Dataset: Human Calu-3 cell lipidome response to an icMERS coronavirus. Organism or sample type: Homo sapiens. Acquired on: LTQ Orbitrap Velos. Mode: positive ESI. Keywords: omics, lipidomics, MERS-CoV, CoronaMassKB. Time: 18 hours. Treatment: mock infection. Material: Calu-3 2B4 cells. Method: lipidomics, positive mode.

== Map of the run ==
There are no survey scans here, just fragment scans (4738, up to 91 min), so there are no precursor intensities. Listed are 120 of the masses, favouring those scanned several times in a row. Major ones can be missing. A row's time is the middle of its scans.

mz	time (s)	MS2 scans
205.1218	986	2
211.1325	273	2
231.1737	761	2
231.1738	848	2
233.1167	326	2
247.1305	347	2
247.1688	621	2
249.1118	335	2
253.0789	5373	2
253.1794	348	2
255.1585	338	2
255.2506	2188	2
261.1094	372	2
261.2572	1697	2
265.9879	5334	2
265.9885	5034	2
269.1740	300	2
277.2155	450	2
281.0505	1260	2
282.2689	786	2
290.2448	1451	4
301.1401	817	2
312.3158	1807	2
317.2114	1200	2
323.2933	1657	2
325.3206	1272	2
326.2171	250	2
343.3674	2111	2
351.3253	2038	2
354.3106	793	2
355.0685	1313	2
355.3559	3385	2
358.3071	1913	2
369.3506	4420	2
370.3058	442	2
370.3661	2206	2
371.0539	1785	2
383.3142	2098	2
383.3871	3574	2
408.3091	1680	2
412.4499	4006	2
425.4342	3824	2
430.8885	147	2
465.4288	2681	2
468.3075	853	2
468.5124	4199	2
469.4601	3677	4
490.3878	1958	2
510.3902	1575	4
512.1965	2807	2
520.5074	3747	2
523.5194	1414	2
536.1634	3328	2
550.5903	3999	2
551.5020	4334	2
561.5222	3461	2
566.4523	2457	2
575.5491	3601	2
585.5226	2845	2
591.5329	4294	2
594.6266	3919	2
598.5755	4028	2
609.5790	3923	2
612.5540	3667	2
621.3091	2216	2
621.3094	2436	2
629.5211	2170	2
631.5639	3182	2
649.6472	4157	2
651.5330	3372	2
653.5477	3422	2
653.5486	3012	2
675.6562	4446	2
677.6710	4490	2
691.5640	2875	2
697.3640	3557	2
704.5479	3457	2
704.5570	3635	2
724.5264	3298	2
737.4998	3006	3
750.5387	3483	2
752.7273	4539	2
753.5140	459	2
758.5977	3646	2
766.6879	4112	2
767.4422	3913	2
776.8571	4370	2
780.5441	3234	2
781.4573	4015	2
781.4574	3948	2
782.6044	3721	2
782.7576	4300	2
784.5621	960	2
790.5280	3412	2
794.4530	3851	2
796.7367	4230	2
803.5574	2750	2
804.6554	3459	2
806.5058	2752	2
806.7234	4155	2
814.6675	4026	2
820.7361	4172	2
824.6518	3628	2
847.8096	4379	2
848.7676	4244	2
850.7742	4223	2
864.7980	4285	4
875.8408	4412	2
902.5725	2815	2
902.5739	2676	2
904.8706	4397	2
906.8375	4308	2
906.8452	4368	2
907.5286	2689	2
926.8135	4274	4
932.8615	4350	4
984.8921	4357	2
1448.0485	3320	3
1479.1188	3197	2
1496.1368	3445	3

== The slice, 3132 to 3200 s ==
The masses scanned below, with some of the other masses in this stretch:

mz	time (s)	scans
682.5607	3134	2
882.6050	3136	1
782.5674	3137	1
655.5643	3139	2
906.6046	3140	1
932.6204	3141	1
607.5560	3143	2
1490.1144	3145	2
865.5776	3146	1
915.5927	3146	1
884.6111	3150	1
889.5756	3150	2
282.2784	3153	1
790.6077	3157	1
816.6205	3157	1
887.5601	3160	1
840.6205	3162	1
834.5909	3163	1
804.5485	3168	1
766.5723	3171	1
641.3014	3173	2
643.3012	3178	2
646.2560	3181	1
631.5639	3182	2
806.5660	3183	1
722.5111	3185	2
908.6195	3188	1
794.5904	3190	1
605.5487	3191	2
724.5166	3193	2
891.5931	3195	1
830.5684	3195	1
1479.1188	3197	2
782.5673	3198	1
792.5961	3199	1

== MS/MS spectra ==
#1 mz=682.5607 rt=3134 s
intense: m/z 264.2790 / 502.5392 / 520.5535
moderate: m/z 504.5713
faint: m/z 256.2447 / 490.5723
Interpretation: Likely inorganic or metal-containing ion. Estimated probability 0.80.

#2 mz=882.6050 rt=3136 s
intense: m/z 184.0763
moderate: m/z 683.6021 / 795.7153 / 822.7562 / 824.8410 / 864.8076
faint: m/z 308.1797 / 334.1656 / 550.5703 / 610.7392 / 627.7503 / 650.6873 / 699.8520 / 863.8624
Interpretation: Ion formula probably C45H89NO13P+. Another ion of the same compound would help confirm this. Estimated probability 0.64.
Fragment ions:
  184.0763 = C12H10NO+
  334.1656 = C18H24NO5+

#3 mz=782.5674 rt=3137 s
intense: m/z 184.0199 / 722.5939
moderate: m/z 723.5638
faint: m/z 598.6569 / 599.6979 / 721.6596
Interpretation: Ion formula probably C44H81NO8P+.

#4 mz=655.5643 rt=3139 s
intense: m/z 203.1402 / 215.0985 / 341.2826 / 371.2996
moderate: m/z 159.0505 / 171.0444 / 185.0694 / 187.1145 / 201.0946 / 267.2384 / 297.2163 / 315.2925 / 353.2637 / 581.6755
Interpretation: Ion formula C43H75O4+; adduct and structure open. A better scan would help confirm this. Much of the strong signal is not assigned to this ion.

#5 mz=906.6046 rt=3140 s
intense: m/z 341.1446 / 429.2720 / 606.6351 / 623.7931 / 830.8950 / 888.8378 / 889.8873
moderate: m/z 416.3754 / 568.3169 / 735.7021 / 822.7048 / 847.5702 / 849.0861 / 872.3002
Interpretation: Ion formula probably C47H89NO13P+. A better scan would help confirm this. Much of the strong signal is not assigned to this ion.

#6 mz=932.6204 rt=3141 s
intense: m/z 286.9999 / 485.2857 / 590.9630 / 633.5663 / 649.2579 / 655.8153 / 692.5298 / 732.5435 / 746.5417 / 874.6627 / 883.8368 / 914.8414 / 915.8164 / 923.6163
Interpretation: Ion formula probably C49H91NO13P+. A better scan would help confirm this.

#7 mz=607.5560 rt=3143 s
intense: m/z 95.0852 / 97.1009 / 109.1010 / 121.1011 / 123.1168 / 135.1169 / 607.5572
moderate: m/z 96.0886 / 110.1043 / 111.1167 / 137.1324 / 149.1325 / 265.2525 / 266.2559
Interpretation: Ion formula probably C39H73O4+. The selected precursor is its M+2 isotope peak. Estimated probability 0.53.

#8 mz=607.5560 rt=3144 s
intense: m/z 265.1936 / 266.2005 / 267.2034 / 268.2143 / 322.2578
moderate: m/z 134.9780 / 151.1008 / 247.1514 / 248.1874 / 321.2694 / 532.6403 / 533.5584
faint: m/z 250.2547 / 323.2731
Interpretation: Ion formula probably C39H73O4+. The selected precursor is its M+2 isotope peak.

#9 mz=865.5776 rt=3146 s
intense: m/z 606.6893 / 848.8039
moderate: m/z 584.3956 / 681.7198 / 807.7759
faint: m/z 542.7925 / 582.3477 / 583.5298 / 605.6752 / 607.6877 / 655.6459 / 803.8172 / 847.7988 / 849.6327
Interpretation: Ion formula probably C45H86O13P+. Another ion of the same compound would help confirm this. Much of the strong signal is not assigned to this ion.

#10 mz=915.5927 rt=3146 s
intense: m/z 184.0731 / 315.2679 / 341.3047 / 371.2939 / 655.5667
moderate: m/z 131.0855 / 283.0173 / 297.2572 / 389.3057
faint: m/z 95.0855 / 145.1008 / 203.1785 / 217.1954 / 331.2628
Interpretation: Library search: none. No formula scored well. By mass alone: 145.1008 C11H13+, 131.0855 C10H11+, 95.0855 C7H11+.

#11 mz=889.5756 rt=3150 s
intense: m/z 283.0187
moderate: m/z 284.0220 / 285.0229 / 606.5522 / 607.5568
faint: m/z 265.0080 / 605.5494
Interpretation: Ion formula probably C47H86O13P+. Another ion of the same compound would help confirm this.

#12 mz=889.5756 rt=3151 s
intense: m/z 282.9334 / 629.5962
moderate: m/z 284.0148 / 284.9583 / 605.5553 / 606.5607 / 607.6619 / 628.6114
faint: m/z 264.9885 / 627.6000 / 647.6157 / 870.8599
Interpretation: Ion formula probably C47H86O13P+. Another ion of the same compound would help confirm this.

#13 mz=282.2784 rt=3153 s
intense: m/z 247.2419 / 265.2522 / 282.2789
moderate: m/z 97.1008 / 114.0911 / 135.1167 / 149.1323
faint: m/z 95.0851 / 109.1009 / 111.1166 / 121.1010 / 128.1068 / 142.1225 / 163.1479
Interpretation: Tentatively the lipid FA 18:1 amide (C18H35NO, [M+H]+). Estimated probability 0.61.
Fragment ions:
  95.0851 = C7H11+
  97.1008 = C7H13+
  109.1009 = C8H13+
  111.1166 = C8H15+
  114.0911 = C6H12NO+
  121.1010 = C9H13+
  128.1068 = C7H14NO+
  135.1167 = C10H15+
  142.1225 = C8H16NO+
  149.1323 = C11H17+
  247.2419 = C18H31+
  265.2522 = C18H33O+
  282.2789 = C18H36NO+ (precursor)

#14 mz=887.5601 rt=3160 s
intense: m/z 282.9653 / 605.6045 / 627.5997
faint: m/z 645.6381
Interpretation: Ion formula probably C45H85NaO13P+. A better scan would help confirm this.

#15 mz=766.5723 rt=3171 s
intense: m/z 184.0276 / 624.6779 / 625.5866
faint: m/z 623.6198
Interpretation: Ion formula probably C44H81NO7P+.

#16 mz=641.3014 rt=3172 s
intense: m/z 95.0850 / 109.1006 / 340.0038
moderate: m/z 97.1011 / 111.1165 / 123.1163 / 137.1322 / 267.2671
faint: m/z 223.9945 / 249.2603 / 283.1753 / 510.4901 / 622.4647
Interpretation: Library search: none. No formula scored well. By mass alone: 137.1322 C10H17+, 123.1163 C9H15+, 111.1165 C8H15+, 109.1006 C8H13+, 97.1011 C7H13+, 95.0850 C7H11+.

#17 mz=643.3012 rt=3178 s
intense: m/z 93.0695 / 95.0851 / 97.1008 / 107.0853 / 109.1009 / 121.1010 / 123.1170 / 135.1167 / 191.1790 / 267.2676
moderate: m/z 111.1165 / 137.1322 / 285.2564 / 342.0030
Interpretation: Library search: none. No formula scored well. By mass alone: 137.1322 C10H17+, 135.1167 C10H15+, 123.1170 C9H15+, 121.1010 C9H13+, 111.1165 C8H15+, 109.1009 C8H13+, 107.0853 C8H11+, 97.1008 C7H13+, 95.0851 C7H11+, 93.0695 C7H9+.

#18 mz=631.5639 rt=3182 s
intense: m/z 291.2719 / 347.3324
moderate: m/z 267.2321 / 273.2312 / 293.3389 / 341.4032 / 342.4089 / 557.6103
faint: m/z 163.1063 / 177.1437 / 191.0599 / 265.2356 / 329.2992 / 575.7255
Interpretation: Ion formula probably C41H75O4+.

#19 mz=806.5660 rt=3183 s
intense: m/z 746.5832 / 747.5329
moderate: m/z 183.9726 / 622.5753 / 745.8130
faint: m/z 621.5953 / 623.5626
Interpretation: C46H81NO8P+; most likely C46H80NO8P as [M+H]+. No structure assigned. Estimated probability 0.80. Likely class: Glycerophospholipids. A better scan would help confirm this.
Fragment ions:
  622.5753 = C39H76NO4+
  747.5329 = C44H76O7P+

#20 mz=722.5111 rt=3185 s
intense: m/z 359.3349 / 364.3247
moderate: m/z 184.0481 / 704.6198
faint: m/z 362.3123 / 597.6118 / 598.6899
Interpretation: Ion formula C41H73NO7P+; adduct and structure open. Estimated probability 0.98. Likely class: Glycerophospholipids. A better scan would help confirm this.

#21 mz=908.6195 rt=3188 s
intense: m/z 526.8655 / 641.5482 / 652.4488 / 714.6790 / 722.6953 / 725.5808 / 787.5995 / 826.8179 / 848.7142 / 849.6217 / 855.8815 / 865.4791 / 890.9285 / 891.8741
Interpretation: Ion formula probably C47H91NO13P+. Another ion of the same compound would help confirm this. Much of the strong signal is not assigned to this ion.

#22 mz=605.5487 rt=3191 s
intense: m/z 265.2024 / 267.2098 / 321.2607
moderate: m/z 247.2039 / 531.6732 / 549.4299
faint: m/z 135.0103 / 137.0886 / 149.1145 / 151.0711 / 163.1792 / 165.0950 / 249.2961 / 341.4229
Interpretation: Ion formula probably C39H73O4+. A better scan would help confirm this.

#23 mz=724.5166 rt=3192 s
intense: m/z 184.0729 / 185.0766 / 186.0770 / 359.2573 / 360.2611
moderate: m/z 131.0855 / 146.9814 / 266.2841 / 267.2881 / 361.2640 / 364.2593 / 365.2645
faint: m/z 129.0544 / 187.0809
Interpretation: Ion formula C41H73NO7P+; adduct and structure open. Estimated probability 0.95. Likely class: Glycerophospholipids. The selected precursor is its M+2 isotope peak.

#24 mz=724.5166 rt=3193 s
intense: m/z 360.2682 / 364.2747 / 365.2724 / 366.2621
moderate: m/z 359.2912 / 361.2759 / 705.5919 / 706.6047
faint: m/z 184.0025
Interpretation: Ion formula probably C41H73NO7P+. The selected precursor is its M+2 isotope peak. Estimated probability 0.71.

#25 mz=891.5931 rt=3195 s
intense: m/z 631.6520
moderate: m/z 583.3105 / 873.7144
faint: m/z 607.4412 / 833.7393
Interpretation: Ion formula probably C47H88O13P+. A better scan would help confirm this. Much of the strong signal is not assigned to this ion.

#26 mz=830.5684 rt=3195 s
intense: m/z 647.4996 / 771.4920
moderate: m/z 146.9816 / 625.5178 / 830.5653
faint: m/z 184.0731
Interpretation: C46H82NNaO8P+; most likely C46H82NO8P as [M+Na]+. No structure assigned. Estimated probability 0.78. Likely class: Glycerophospholipids.
Fragment ions:
  146.9816 = C2H5NaO4P+
  771.4920 = C43H73NaO8P+
  830.5653 = C46H82NNaO8P+ (precursor)

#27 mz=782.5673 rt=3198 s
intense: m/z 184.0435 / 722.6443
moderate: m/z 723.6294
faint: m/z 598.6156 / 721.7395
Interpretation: Ion formula probably C44H81NO8P+. Estimated probability 0.64.

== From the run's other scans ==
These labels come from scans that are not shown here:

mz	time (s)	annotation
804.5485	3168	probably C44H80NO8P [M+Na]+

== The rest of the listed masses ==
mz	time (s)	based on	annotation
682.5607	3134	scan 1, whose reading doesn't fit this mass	unlabelled
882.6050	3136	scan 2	tentatively C45H89NO13P+
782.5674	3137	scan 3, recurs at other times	tentatively C44H81NO8P+ (perhaps background, or a peak's tail)
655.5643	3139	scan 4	probably C43H75O4+ (the spectrum may be mixed)
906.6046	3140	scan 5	tentatively C47H89NO13P+ (the spectrum may be mixed)
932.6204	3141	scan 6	tentatively C49H91NO13P+
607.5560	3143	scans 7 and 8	perhaps an isotope peak of C39H73O4+
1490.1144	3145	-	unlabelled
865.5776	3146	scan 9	tentatively C45H86O13P+ (the spectrum may be mixed)
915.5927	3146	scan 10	unlabelled
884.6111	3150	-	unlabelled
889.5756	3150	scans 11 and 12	tentatively C47H86O13P+
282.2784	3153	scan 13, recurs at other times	tentatively FA 18:1 amide, C18H35NO [M+H]+, usually a lab contaminant (perhaps background, or a peak's tail)
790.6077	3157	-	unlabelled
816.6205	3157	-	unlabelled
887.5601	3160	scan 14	tentatively C45H85NaO13P+
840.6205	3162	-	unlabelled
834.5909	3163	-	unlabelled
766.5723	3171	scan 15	tentatively C44H81NO7P+
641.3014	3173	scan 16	unlabelled
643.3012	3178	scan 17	unlabelled
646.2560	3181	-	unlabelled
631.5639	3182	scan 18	tentatively C41H75O4+
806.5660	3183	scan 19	probably C46H80NO8P [M+H]+
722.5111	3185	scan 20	probably C41H73NO7P+
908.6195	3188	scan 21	tentatively C47H91NO13P+ (the spectrum may be mixed)
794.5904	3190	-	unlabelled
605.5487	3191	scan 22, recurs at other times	tentatively C39H73O4+ (perhaps background, or a peak's tail)
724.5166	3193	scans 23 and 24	perhaps an isotope peak of C41H73NO7P+
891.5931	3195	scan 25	tentatively C47H88O13P+ (the spectrum may be mixed)
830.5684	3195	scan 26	probably C46H82NO8P [M+Na]+
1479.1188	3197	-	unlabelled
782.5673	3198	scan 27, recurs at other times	tentatively C44H81NO8P+ (perhaps background, or a peak's tail)
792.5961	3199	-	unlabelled